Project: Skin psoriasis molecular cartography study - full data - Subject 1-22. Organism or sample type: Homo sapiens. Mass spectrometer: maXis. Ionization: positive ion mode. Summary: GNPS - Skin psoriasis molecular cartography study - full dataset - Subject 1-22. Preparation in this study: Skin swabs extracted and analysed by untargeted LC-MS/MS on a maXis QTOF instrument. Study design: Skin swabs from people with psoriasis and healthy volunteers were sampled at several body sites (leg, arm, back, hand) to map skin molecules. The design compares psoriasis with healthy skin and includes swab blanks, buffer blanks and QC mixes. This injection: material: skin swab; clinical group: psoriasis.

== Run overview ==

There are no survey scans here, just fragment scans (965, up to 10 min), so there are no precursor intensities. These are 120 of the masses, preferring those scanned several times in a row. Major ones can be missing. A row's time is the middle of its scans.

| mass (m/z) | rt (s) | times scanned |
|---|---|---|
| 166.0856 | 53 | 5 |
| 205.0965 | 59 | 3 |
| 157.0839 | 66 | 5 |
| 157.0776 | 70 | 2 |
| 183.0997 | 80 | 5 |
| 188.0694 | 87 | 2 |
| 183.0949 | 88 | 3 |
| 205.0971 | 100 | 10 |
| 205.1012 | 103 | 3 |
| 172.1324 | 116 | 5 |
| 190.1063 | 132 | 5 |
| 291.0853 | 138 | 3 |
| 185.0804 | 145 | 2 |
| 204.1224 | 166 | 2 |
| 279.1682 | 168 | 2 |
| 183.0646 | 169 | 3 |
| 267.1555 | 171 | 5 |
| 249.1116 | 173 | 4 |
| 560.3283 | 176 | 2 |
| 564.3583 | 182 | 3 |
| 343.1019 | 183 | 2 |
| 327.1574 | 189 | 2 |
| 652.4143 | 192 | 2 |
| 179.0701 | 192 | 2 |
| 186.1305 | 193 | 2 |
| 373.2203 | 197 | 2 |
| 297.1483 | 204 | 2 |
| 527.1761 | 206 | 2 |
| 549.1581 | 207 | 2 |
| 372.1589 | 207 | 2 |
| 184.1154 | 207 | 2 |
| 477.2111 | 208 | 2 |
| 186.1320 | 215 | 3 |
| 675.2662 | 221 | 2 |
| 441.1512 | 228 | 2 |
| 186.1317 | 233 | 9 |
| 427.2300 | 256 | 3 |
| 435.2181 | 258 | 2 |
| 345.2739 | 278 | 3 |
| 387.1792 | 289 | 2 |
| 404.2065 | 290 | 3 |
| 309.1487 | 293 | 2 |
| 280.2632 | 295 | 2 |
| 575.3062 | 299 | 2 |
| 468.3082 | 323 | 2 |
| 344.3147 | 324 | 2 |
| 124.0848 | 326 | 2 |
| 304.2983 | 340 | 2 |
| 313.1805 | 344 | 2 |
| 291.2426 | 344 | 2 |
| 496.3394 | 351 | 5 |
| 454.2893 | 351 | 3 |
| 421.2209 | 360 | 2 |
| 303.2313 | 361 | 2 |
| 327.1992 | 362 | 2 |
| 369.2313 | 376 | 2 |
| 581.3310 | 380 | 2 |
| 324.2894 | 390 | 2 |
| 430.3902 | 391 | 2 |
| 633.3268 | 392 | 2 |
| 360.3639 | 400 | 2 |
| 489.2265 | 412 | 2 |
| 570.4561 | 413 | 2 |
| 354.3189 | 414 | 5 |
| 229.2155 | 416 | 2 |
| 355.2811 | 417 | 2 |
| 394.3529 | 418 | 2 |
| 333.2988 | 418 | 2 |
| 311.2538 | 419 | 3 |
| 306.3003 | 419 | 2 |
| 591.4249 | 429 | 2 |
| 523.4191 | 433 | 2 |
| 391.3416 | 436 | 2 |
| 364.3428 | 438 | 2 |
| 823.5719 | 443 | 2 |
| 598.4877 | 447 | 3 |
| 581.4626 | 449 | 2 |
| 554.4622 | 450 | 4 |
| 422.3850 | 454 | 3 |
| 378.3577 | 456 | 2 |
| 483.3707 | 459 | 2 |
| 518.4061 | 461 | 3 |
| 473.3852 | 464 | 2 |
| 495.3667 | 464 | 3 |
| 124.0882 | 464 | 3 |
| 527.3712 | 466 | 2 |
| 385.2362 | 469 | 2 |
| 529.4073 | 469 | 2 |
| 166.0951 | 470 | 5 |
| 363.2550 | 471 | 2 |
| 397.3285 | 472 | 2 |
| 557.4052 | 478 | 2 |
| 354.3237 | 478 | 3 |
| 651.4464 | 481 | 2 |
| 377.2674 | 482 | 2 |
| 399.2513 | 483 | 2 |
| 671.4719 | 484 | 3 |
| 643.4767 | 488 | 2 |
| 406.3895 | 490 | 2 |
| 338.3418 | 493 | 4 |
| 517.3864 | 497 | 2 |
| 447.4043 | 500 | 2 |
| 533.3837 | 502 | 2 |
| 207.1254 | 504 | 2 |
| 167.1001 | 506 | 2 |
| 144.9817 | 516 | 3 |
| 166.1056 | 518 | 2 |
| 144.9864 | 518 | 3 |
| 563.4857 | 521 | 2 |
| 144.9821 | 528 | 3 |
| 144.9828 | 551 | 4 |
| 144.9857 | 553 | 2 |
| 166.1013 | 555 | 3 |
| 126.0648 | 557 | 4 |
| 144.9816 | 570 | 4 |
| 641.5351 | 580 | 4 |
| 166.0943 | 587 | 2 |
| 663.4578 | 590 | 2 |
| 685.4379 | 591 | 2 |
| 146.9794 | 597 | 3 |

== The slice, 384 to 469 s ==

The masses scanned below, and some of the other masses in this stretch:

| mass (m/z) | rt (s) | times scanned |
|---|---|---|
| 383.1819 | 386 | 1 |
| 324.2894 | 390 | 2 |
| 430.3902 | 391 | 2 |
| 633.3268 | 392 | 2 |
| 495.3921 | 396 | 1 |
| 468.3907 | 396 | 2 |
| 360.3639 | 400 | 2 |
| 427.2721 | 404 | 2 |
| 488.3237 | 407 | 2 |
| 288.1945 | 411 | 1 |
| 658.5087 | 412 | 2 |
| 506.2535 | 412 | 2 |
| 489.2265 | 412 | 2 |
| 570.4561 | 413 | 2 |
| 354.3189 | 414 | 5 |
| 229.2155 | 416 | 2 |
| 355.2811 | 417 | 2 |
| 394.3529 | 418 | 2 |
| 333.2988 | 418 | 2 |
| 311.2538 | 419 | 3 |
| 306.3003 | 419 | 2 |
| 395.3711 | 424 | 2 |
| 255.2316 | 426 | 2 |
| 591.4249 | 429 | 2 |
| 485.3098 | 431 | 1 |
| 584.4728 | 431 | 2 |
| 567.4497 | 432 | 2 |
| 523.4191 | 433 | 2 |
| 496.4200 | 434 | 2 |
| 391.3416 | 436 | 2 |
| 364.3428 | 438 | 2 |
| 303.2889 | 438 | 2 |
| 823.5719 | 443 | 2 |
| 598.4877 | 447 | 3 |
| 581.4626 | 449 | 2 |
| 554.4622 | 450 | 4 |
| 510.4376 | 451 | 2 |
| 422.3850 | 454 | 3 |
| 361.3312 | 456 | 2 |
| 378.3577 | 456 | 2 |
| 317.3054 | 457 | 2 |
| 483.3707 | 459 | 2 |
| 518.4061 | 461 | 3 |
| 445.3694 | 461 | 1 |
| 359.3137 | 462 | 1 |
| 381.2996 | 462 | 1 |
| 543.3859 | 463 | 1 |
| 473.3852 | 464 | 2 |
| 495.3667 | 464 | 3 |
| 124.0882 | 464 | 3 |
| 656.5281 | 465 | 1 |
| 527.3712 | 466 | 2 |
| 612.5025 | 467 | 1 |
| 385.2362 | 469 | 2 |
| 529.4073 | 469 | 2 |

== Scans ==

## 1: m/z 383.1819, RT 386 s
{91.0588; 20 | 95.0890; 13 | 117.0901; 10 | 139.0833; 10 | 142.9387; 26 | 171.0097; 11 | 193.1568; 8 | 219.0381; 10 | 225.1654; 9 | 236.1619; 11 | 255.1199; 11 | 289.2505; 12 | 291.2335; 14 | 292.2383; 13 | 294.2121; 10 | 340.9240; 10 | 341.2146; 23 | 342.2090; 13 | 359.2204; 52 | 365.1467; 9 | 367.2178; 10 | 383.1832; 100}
Best ion formula, uncertain: C21H28NaO5+. Much of the strong signal is not assigned to this ion.

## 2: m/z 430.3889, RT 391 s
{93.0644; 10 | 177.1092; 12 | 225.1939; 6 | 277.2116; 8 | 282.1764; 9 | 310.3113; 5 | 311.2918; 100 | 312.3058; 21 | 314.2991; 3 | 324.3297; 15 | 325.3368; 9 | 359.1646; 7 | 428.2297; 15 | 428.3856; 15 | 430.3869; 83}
Best ion formula, uncertain: C25H52NO4+.
Fragment ions: 310.3113 C20H40NO+; 311.2918 C20H39O2+; 430.3869 C25H52NO4+ precursor

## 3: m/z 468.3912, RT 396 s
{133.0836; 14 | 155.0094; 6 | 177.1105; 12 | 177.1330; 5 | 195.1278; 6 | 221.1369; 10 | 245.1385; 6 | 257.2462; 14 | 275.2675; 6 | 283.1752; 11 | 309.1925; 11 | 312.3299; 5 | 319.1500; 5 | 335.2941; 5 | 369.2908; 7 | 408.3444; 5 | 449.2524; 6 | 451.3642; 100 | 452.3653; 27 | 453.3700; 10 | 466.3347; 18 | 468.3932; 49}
Best ion formula, uncertain: C24H54NO7+. This scan alone may not settle the call.
Fragment ions: 245.1385 C12H21O5+; 257.2462 C16H33O2+; 283.1752 C12H27O7+; 335.2941 C22H39O2+; 451.3642 C24H51O7+ (NH3 lost); 468.3932 C24H54NO7+ precursor
Candidates for C24H50O7 [M+NH4]+, with the chance of each: Hexaethylene glycol monododecyl ether, CCCCCCCCCCCCOCCOCCOCCOCCOCCOCCO: 24%; something else: 76%

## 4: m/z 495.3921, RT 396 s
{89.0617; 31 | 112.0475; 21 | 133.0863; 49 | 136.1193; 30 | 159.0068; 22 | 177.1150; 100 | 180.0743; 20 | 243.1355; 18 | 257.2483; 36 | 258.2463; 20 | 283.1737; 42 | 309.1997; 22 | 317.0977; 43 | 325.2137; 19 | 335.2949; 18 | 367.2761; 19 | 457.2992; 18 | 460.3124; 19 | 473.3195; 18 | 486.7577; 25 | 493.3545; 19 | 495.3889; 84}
Best ion formula, uncertain: C26H55O8+. This scan alone may not settle the call. Much of the strong signal is not assigned to this ion.

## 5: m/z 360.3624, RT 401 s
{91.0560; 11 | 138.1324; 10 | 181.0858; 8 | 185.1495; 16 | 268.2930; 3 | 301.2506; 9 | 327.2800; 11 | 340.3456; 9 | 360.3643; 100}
Best ion formula, uncertain: C25H46N+.

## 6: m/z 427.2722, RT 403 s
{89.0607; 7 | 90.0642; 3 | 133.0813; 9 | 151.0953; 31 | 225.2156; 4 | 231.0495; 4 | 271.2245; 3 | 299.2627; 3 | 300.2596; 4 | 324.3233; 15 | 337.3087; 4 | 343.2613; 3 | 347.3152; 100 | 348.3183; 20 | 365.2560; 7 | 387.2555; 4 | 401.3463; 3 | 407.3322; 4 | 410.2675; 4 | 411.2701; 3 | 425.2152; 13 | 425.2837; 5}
[M+H]+ of C20H42O7S; a weak lead is 2-[2-(2-tetradecoxyethoxy)ethoxy]ethyl hydrogen sulfate, CCCCCCCCCCCCCCOCCOCCOCCOS(=O)(=O)O or something close to it. This scan alone may not settle the call.
Fragment ions: 89.0607 C4H9O2+; 151.0953 C6H15O4+; 347.3152 C20H43O4+ (SO3 lost)

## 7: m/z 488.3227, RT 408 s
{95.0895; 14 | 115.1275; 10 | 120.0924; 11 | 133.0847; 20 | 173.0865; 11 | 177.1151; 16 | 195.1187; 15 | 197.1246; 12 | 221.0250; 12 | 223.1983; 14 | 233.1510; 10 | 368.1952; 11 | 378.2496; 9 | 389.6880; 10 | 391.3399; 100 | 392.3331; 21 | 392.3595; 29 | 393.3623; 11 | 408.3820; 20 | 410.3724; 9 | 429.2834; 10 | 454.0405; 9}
[M+NH4]+ of C22H46O8S; a weak lead is CCCCCCCCCCCCCCOCCOCCOCCOCCOS(=O)(=O)O or something close to it. This scan alone may not settle the call.
Fragment ions: 120.0924 C9H12+•; 133.0847 C6H13O3+; 177.1151 C11H15NO+•; 195.1187 C12H19S+; 391.3399 C22H47O5+ (H3NO3S lost)

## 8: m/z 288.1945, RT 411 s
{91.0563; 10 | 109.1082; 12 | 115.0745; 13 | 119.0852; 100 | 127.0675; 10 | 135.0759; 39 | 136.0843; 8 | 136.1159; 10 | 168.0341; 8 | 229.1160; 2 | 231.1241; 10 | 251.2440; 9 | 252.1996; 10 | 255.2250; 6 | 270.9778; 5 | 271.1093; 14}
Best ion formula, uncertain: C18H26NO2+.
Fragment ions: 115.0745 C6H11O2+; 119.0852 C9H11+; 231.1241 C14H17NO2+•

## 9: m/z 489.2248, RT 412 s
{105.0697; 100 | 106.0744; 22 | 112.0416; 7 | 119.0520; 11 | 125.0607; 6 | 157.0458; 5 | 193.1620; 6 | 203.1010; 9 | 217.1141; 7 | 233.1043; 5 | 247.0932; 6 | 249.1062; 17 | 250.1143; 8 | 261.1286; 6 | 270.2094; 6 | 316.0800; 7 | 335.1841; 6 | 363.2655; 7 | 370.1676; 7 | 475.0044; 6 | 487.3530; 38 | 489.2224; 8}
Best ion formula, uncertain: C30H33O6+. Another ion of the same compound would help confirm this.
Fragment ions: 105.0697 C8H9+; 125.0607 C7H9O2+; 261.1286 C19H17O+; 335.1841 C19H27O5+; 489.2224 C30H33O6+ precursor

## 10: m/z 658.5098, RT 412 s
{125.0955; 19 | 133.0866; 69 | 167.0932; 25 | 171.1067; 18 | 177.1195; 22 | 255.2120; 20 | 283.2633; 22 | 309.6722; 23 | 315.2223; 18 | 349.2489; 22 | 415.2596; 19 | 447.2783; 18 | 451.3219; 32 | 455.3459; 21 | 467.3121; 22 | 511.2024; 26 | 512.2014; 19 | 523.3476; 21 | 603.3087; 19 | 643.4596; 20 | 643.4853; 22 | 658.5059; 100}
Best ion formula, uncertain: C33H72NO11+. This scan alone may not settle the call.

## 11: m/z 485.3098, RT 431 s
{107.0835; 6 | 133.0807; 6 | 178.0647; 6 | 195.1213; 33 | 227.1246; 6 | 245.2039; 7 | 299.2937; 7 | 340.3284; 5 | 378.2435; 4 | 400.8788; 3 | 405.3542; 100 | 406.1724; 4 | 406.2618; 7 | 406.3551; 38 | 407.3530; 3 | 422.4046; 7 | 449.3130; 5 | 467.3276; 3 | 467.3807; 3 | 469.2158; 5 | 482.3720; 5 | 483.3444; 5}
Best ion formula, uncertain: C23H49O8S+. Another ion of the same compound would help confirm this.
Fragment ions: 299.2937 C19H39O2+; 405.3542 C23H49O5+ (SO3 lost); 449.3130 C23H45O8+

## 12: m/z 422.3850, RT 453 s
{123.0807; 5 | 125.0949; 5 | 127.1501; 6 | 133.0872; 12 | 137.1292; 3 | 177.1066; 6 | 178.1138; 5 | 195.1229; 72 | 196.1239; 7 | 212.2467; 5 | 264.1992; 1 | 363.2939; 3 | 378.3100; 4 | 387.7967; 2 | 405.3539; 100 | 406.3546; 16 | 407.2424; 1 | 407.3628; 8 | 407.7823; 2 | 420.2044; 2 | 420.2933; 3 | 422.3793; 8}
C23H52NO5+; most likely C23H48O5 as [M+NH4]+. No structure assigned.
Fragment ions: 123.0807 C8H11O+; 125.0949 C8H13O+; 195.1229 C8H19O5+; 405.3539 C23H49O5+ (NH3 lost); 422.3793 C23H52NO5+ precursor
Candidates for C23H48O5 [M+NH4]+, with the chance of each: 2-[2-[2-(2-pentadecoxyethoxy)ethoxy]ethoxy]ethanol, CCCCCCCCCCCCCCCOCCOCCOCCOCCO: 46%; CC(C)CCCC(C)CCCC(C)CCOCCOCCOCCOCCO: 4%; something else: 50%

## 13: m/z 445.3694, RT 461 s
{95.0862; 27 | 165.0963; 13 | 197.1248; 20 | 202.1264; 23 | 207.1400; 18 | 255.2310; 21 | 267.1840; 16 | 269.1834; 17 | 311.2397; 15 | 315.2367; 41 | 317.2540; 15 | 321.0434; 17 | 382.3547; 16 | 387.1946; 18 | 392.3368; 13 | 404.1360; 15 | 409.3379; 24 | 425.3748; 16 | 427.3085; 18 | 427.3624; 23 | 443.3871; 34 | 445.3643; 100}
Best ion formula, uncertain: C29H49O3+. This scan alone may not settle the call. Much of the strong signal is not assigned to this ion.

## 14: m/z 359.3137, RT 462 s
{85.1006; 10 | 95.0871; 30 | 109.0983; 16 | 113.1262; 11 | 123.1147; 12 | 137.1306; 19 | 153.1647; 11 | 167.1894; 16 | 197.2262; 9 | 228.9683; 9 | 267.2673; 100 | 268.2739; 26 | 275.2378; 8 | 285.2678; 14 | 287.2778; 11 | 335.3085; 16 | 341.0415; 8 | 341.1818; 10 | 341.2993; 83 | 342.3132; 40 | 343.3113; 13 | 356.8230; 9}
Composition C21H43O4+; not identified further. This scan alone may not settle the call.

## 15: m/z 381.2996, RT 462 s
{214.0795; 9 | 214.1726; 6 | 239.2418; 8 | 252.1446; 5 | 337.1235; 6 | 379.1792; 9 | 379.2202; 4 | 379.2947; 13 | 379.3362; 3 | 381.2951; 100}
Best ion formula, uncertain: C21H42NaO4+. Another ion of the same compound would help confirm this.

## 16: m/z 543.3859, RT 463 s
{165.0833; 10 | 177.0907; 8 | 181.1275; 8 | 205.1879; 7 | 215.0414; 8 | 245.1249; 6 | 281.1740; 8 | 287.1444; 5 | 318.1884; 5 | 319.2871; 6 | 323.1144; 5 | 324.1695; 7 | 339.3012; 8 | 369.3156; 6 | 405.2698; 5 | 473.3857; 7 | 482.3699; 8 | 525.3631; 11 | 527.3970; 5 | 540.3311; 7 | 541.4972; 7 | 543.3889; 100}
Best ion formula, uncertain: C28H56NaO8+. Another ion of the same compound would help confirm this.

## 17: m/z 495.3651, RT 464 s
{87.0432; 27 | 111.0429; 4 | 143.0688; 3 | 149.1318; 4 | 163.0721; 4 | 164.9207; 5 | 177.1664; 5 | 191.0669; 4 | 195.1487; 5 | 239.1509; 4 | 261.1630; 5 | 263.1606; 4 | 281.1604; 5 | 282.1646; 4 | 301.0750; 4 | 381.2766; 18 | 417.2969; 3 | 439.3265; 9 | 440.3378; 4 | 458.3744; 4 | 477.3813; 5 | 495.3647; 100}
Composition C27H52NaO6+; not identified further. Another ion of the same compound would help confirm this.

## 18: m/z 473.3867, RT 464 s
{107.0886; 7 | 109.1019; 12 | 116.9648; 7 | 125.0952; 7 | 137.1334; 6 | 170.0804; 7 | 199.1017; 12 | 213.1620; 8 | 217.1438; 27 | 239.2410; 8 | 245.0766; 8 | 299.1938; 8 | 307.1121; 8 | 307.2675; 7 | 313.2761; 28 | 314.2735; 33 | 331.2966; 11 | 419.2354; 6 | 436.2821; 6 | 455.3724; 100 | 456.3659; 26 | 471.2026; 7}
Best ion formula, uncertain: C27H53O6+.
Fragment ions: 109.1019 C8H13+; 125.0952 C8H13O+; 137.1334 C10H17+; 213.1620 C16H21+; 217.1438 C11H21O4+; 455.3724 C27H51O5+ (H2O lost)

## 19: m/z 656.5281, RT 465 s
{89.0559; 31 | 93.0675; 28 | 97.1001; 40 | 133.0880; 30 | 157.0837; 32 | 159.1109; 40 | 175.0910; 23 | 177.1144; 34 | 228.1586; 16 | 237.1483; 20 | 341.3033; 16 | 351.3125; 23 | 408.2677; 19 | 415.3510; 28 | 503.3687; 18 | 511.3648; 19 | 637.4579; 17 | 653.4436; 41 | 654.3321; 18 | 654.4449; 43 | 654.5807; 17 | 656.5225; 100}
Fragments with one fitting formula: 97.1001 C7H13+.

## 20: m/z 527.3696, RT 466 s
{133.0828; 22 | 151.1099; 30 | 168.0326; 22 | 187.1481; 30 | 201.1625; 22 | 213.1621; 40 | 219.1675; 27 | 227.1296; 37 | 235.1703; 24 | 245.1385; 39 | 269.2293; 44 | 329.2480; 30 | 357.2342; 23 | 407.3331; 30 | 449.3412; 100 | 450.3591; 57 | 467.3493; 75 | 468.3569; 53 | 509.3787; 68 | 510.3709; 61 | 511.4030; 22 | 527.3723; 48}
Best ion formula, uncertain: C33H51O5+. This scan alone may not settle the call.

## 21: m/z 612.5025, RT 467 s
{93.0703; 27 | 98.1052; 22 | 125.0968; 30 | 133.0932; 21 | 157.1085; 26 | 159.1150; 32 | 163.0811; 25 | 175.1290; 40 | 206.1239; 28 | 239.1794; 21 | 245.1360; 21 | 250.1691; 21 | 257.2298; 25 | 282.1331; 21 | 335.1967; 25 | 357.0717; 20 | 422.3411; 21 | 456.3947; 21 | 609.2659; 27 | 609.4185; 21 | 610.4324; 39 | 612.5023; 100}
Best ion formula, uncertain: C32H70NO9+. This scan alone may not settle the call.

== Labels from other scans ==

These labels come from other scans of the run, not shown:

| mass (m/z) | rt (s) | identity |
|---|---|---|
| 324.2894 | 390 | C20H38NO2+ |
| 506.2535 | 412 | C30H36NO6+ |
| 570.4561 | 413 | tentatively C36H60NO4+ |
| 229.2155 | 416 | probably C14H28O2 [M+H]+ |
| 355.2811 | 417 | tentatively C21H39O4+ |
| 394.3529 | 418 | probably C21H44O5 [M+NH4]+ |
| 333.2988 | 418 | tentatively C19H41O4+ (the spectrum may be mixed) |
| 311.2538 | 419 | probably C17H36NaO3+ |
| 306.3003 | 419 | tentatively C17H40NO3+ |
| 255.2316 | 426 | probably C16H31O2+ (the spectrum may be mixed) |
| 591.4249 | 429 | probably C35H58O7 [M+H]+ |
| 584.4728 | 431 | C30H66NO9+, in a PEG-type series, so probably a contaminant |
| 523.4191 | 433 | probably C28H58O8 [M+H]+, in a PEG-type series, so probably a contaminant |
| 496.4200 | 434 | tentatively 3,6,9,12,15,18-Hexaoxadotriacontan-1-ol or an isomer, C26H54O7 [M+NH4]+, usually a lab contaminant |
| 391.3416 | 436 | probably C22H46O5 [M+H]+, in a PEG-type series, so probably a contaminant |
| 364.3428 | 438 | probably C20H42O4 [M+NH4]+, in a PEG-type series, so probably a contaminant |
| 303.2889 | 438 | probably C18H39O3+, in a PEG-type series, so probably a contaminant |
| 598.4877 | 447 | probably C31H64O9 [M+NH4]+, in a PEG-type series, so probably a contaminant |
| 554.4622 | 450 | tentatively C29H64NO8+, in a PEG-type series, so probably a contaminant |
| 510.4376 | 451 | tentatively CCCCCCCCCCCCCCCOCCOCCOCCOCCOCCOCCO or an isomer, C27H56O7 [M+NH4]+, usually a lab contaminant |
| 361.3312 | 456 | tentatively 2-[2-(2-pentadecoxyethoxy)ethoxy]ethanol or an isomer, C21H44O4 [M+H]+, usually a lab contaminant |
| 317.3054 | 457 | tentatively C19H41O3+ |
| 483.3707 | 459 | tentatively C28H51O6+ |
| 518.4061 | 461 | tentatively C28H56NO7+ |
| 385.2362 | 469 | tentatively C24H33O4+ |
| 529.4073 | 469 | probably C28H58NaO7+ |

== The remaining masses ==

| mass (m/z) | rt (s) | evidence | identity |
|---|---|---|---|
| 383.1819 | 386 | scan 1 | tentatively C21H28NaO5+ (the spectrum may be mixed) |
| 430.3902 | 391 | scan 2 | tentatively C25H52NO4+ |
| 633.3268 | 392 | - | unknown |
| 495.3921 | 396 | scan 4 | tentatively C26H55O8+ (the spectrum may be mixed) |
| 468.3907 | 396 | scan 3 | tentatively C24H54NO7+ |
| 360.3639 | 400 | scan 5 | tentatively C25H46N+ |
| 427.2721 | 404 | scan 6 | tentatively 2-[2-(2-tetradecoxyethoxy)ethoxy]ethyl hydrogen sulfate or an isomer, C20H42O7S [M+H]+, usually a lab contaminant |
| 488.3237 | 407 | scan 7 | tentatively CCCCCCCCCCCCCCOCCOCCOCCOCCOS(=O)(=O)O or an isomer, C22H46O8S [M+NH4]+, usually a lab contaminant |
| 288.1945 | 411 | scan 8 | tentatively C18H26NO2+ |
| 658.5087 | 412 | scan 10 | tentatively C33H72NO11+ |
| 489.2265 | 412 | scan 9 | tentatively C30H33O6+ |
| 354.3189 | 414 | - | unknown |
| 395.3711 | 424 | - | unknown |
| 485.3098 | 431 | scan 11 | tentatively C23H49O8S+ |
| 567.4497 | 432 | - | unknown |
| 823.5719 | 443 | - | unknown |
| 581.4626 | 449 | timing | probably [M+H]+ of the molecule that gives 598.4877 (C31H64O9), in a PEG-type series, so probably a contaminant |
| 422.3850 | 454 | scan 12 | probably C23H48O5 [M+NH4]+, in a PEG-type series, so probably a contaminant |
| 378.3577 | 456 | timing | probably [M+NH4]+ of the molecule that gives 361.3312 (tentatively 2-[2-(2-pentadecoxyethoxy)ethoxy]ethanol or an isomer), usually a lab contaminant |
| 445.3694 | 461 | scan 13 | tentatively C29H49O3+ (the spectrum may be mixed) |
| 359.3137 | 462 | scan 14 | probably C21H43O4+ |
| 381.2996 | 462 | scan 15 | tentatively C21H42NaO4+ |
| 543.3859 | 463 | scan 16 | tentatively C28H56NaO8+ |
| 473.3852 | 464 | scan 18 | tentatively C27H53O6+ |
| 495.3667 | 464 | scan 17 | probably C27H52NaO6+ |
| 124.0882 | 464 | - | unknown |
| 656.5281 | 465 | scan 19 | unknown |
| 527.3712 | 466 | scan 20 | tentatively C33H51O5+ |
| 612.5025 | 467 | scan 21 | tentatively C32H70NO9+ |

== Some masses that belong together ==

- At 447 s, 2 masses probably come from one molecule, C31H64O9, in a PEG-type series, so probably a contaminant: 598.4877 [M+NH4]+ and 581.4626 [M+H]+.
- At 456 s, 2 masses probably come from one molecule, tentatively 2-[2-(2-pentadecoxyethoxy)ethoxy]ethanol or an isomer (C21H44O4), usually a lab contaminant: 361.3312 [M+H]+ and 378.3577 [M+NH4]+.